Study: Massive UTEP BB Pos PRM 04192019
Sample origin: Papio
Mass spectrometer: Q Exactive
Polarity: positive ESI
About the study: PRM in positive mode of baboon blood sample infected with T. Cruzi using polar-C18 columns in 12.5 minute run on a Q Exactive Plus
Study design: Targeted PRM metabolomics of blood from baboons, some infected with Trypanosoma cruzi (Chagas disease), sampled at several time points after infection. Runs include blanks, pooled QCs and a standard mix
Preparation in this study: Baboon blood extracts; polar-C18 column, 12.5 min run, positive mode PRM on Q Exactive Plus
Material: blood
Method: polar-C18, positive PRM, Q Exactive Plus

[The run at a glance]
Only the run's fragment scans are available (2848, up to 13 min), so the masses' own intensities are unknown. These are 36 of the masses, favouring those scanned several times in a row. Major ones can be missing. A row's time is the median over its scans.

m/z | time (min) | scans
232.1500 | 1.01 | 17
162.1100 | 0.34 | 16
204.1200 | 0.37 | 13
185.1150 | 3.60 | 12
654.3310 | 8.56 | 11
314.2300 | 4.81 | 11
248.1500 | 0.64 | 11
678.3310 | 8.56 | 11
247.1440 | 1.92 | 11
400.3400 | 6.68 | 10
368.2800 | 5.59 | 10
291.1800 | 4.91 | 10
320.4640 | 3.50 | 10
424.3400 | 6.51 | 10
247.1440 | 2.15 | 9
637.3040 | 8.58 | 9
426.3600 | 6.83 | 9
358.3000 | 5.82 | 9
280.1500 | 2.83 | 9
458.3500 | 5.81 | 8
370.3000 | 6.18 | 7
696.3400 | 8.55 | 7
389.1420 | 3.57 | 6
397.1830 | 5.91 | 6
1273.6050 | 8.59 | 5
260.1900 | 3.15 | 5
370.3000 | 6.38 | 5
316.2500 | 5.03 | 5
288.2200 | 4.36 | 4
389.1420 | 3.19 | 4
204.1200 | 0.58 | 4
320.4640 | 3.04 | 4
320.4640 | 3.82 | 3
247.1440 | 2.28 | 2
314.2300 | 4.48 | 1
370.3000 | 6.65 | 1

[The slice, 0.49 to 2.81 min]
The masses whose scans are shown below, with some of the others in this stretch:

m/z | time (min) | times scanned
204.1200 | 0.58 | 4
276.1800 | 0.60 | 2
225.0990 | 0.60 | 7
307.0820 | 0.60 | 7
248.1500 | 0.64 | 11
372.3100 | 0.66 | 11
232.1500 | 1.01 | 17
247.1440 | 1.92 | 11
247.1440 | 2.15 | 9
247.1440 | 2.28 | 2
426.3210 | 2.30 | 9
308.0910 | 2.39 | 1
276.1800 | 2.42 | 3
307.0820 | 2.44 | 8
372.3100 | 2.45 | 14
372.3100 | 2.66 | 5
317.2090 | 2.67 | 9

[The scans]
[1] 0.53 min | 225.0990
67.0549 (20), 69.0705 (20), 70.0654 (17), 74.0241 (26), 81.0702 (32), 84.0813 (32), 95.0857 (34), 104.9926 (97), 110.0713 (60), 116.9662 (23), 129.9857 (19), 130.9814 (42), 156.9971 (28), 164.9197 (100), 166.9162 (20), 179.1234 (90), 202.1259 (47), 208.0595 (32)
Likely inorganic or metal-containing ion. A better scan would help confirm this. Estimated probability 0.78.

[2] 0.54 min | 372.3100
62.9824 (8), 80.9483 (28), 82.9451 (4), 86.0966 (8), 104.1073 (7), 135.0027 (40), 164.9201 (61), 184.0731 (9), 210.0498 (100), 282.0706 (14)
Composition C21H42NO4+; not identified further. A better scan would help confirm this. Much of the strong signal is not assigned to this ion.

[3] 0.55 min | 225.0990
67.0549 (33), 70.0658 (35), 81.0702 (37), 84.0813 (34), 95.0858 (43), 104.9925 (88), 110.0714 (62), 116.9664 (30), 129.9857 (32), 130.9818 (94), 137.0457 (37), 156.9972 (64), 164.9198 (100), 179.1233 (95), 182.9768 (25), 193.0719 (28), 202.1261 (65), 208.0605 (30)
Likely inorganic or metal-containing ion. A better scan would help confirm this. Estimated probability 0.78.

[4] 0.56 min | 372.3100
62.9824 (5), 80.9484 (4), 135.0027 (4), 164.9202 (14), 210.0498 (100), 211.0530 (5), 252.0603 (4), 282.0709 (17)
Composition C21H42NO4+; not identified further. A better scan would help confirm this. Much of the strong signal is not assigned to this ion.

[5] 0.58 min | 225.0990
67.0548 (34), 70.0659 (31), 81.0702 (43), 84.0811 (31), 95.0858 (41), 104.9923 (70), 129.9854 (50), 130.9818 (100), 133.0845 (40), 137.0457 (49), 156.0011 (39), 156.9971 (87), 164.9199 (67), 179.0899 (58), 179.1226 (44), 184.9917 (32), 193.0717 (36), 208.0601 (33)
Likely inorganic or metal-containing ion. A better scan would help confirm this. Estimated probability 0.78.

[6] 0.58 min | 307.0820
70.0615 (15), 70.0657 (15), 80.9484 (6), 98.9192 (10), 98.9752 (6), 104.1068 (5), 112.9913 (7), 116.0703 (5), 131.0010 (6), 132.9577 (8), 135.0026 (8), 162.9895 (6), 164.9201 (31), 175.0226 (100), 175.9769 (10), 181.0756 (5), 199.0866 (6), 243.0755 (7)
Low-mass fragments fit 104.1068 C5H14NO+, 70.0657 C4H8N+. Commonly read as 70.0657 (proline immonium), though other structures fit. No confident formula. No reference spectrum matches.

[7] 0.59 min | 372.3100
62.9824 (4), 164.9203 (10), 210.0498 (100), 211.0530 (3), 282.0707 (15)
Composition C21H42NO4+; not identified further. A better scan would help confirm this. Much of the strong signal is not assigned to this ion.

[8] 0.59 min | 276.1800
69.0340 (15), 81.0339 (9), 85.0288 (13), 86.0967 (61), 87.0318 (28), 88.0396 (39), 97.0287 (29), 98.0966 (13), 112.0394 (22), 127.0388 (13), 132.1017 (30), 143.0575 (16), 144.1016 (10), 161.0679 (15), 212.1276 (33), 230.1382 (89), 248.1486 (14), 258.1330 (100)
Likely inorganic or metal-containing ion. A better scan would help confirm this. Estimated probability 0.78.

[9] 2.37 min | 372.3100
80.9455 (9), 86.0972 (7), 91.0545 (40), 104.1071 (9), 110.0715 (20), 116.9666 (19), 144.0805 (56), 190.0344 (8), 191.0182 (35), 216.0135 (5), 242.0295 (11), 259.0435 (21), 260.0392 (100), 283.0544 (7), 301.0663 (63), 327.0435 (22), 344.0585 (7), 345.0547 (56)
Best ion formula, uncertain: C21H42NO4+. The call may need more than this one scan. Much of the strong signal is not assigned to this ion.

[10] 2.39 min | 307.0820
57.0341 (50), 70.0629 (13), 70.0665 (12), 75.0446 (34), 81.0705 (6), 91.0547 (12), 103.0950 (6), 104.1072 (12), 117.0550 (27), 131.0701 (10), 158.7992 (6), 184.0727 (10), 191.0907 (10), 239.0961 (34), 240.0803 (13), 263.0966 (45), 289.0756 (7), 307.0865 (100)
Low-mass fragments fit 117.0550 C5H9O3+, 104.1072 C5H14NO+, 91.0547 C7H7+, 81.0705 C6H9+, 75.0446 C3H7O2+, 70.0665 C4H8N+, 57.0341 C3H5O+. Commonly read as 104.1072 (choline), 91.0547 (benzyl or tropylium), 70.0665 (proline immonium), though other structures fit. No confident formula. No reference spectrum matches.

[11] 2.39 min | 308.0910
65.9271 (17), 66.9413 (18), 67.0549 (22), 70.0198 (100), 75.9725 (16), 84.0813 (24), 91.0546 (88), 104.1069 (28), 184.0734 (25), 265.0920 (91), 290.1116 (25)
Low-mass fragments fit 104.1069 C5H14NO+, 91.0546 C7H7+, 84.0813 C5H10N+, 67.0549 C5H7+. Commonly read as 104.1069 (choline), 91.0546 (benzyl or tropylium), 84.0813 (lysine or pipecolate immonium), though other structures fit. No confident formula. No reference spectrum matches.

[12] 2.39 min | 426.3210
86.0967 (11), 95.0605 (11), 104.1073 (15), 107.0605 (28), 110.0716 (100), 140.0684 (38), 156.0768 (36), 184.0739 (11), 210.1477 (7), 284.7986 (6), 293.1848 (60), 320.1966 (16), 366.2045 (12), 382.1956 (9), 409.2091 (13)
Tentatively cholic acid, CC(CCC(=O)O)C1CCC2C3C(O)CC4CC(O)CCC4(C)C3CC(O)C12C (C24H40O5, [M+NH4]+).

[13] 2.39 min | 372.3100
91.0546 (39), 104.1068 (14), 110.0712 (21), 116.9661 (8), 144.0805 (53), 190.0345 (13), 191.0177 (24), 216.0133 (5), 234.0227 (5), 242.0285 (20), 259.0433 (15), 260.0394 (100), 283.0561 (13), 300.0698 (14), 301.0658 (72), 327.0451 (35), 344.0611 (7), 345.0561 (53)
Best ion formula, uncertain: C21H42NO4+. The call may need more than this one scan. Much of the strong signal is not assigned to this ion.

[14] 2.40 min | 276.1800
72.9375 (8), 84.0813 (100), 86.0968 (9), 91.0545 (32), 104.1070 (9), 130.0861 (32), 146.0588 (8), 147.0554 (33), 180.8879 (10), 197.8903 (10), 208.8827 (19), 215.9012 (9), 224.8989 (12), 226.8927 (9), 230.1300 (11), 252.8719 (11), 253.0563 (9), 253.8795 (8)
Likely inorganic or metal-containing ion. A better scan would help confirm this. Estimated probability 0.78.

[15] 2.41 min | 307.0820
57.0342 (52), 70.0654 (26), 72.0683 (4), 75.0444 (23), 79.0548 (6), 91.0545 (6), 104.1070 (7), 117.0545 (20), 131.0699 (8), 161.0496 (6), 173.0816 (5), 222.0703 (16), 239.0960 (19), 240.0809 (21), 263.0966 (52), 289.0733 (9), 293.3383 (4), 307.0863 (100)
Neutral losses: H2O to 289.0733. Low-mass fragments fit 117.0545 C5H9O3+, 104.1070 C5H14NO+, 91.0545 C7H7+, 79.0548 C6H7+, 75.0444 C3H7O2+, 70.0654 C4H8N+, 57.0342 C3H5O+. Commonly read as 70.0654 (proline immonium), though other structures fit. No confident formula. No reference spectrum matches.

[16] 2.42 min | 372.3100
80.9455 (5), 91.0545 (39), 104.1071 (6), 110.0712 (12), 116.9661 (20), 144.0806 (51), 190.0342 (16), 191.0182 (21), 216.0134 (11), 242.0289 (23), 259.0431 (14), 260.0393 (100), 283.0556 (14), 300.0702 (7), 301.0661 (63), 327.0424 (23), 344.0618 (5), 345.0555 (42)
Low-mass fragments fit 104.1071 C5H14NO+, 91.0545 C7H7+. Commonly read as 91.0545 (benzyl or tropylium), though other structures fit. No confident formula. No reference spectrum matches.

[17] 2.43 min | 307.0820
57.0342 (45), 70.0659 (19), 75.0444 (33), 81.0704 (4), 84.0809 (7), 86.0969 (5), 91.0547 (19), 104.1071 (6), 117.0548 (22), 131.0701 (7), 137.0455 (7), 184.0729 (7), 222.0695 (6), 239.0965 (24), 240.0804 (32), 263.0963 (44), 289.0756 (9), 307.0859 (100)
Best ion formula, uncertain: C16H11N4O3+. The call may need more than this one scan.

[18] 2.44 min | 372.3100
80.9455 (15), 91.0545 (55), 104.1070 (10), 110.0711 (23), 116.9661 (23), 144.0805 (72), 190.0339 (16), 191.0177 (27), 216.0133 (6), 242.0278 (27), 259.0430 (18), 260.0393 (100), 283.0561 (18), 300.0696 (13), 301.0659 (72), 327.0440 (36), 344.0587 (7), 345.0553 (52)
Low-mass fragments fit 104.1070 C5H14NO+, 91.0545 C7H7+. Commonly read as 91.0545 (benzyl or tropylium), though other structures fit. No confident formula. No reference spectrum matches.

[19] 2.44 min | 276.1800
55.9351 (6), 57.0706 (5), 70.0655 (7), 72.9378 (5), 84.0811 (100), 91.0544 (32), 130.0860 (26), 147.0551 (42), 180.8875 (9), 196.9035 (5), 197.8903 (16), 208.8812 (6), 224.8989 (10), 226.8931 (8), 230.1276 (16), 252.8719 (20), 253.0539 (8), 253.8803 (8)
Likely inorganic or metal-containing ion. A better scan would help confirm this. Estimated probability 0.78.

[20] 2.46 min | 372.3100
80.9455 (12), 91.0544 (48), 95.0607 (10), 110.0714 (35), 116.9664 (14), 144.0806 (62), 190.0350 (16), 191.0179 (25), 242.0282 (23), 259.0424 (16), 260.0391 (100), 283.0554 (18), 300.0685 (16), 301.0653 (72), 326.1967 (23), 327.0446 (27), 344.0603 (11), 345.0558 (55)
Best ion formula, uncertain: C21H42NO4+. The call may need more than this one scan. Much of the strong signal is not assigned to this ion.

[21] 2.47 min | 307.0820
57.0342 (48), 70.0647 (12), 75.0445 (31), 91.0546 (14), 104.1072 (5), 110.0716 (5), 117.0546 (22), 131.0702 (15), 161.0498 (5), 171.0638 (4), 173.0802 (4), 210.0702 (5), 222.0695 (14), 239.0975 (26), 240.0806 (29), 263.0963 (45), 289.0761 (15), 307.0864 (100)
Low-mass fragments fit 117.0546 C5H9O3+, 104.1072 C5H14NO+, 91.0546 C7H7+, 75.0445 C3H7O2+, 70.0647 C4H8N+, 57.0342 C3H5O+. Commonly read as 91.0546 (benzyl or tropylium), 70.0647 (proline immonium), though other structures fit. No confident formula. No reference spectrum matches.

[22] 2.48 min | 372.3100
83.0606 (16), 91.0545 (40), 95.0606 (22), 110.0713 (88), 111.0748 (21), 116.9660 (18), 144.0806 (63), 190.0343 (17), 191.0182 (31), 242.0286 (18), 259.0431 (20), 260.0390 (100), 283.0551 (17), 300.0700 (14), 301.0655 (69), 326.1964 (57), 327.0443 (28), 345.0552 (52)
Low-mass fragments fit 95.0606 C5H7N2+, 91.0545 C7H7+, 83.0606 C4H7N2+. Commonly read as 91.0545 (benzyl or tropylium), though other structures fit. No confident formula. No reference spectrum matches.

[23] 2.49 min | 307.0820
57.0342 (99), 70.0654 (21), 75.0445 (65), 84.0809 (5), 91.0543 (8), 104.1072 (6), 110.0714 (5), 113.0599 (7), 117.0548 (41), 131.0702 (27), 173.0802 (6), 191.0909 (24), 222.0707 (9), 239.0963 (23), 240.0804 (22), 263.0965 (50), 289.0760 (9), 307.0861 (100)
Low-mass fragments fit 117.0548 C5H9O3+, 104.1072 C5H14NO+, 91.0543 C7H7+, 84.0809 C5H10N+, 75.0445 C3H7O2+, 70.0654 C4H8N+, 57.0342 C3H5O+. Commonly read as 70.0654 (proline immonium), though other structures fit. No confident formula. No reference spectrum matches.

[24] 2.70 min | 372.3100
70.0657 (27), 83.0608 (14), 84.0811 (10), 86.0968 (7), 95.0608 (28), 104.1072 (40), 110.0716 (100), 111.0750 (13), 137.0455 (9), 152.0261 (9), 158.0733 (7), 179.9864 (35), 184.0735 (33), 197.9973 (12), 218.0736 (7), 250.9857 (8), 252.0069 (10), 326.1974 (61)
Low-mass fragments fit 104.1072 C5H14NO+, 95.0608 C5H7N2+, 86.0968 C5H12N+, 84.0811 C5H10N+, 83.0608 C4H7N2+, 70.0657 C4H8N+. Commonly read as 104.1072 (choline), 70.0657 (proline immonium), though other structures fit. No confident formula. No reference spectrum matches.

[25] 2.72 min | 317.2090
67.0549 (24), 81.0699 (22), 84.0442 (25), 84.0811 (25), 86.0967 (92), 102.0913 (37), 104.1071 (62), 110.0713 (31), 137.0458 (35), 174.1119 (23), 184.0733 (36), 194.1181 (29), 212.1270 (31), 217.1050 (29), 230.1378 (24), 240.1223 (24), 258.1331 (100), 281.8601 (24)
Low-mass fragments fit 104.1071 C5H14NO+, 86.0967 C5H12N+, 84.0811 C5H10N+, 81.0699 C6H9+, 67.0549 C5H7+. Commonly read as 104.1071 (choline), 84.0811 (lysine or pipecolate immonium), though other structures fit. No confident formula. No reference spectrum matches.

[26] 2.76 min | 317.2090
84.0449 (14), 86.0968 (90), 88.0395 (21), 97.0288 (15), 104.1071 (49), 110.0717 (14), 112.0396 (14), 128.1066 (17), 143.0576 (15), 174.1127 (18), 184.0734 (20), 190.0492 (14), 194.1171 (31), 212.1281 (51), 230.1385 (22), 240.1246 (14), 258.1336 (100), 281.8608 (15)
Best ion formula, uncertain: C15H29N2O5+. A better scan would help confirm this. Estimated probability 0.78.
Peak formulas, by exact mass: 258.1336 C12H20NO5+ loss of C3H9N | 240.1246 C12H18NO4+ | 230.1385 C11H20NO4+ loss of C4H9NO | 212.1281 C11H18NO3+ | 174.1127 C8H16NO3+ | 128.1066 C7H14NO+ | 112.0396 C5H6NO2+ | 104.1071 C5H14NO+ | 97.0288 C5H5O2+ | 88.0395 C3H6NO2+ | 86.0968 C5H12N+ | 84.0449 C4H6NO+
Chance of each structure for C15H28N2O5 [M+H]+: 9-[[(5S)-5-amino-5-carboxypentyl]amino]-9-oxononanoic acid, NC(CCCCNC(=O)CCCCCCCC(=O)O)C(=O)O 0.25 | 9-[[(1S)-5-amino-1-carboxypentyl]amino]-9-oxononanoic acid, NCCCCC(NC(=O)CCCCCCCC(=O)O)C(=O)O (in silico) 0.06 | none of these 0.69

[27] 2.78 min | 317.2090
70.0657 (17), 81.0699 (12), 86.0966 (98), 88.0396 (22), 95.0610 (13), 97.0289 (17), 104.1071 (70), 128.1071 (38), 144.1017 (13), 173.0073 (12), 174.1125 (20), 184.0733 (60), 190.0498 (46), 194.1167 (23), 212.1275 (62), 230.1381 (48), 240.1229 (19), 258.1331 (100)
Low-mass fragments fit 104.1071 C5H14NO+, 95.0610 C5H7N2+, 88.0396 C3H6NO2+, 86.0966 C5H12N+, 81.0699 C6H9+, 70.0657 C4H8N+. Commonly read as 104.1071 (choline), 70.0657 (proline immonium), though other structures fit. No confident formula. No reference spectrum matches.

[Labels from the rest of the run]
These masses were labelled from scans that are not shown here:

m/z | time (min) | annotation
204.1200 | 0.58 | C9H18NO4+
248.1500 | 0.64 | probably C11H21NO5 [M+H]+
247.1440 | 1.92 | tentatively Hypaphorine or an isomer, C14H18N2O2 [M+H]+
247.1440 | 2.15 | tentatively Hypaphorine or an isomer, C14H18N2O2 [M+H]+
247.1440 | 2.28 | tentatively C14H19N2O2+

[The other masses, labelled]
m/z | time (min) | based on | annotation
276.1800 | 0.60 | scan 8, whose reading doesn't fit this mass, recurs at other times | unknown (perhaps background, or a peak's tail)
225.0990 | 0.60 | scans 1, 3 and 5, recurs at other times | probably an inorganic or metal-containing ion (perhaps background, or a peak's tail)
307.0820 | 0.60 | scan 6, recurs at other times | unknown (perhaps background, or a peak's tail)
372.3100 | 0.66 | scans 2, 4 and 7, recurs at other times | probably C21H42NO4+ (the spectrum may be mixed) (perhaps background, or a peak's tail)
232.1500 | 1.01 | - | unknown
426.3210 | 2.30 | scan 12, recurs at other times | tentatively cholic acid, C24H40O5 [M+NH4]+ (perhaps background, or a peak's tail)
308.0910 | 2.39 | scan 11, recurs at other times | unknown (perhaps background, or a peak's tail)
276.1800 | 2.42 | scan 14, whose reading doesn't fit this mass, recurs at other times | unknown (perhaps background, or a peak's tail)
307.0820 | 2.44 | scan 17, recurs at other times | tentatively C16H11N4O3+ (perhaps background, or a peak's tail)
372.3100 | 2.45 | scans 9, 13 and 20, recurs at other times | tentatively C21H42NO4+ (the spectrum may be mixed) (perhaps background, or a peak's tail)
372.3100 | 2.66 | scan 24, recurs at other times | unknown (perhaps background, or a peak's tail)
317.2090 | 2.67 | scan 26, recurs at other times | tentatively C15H29N2O5+ (perhaps background, or a peak's tail)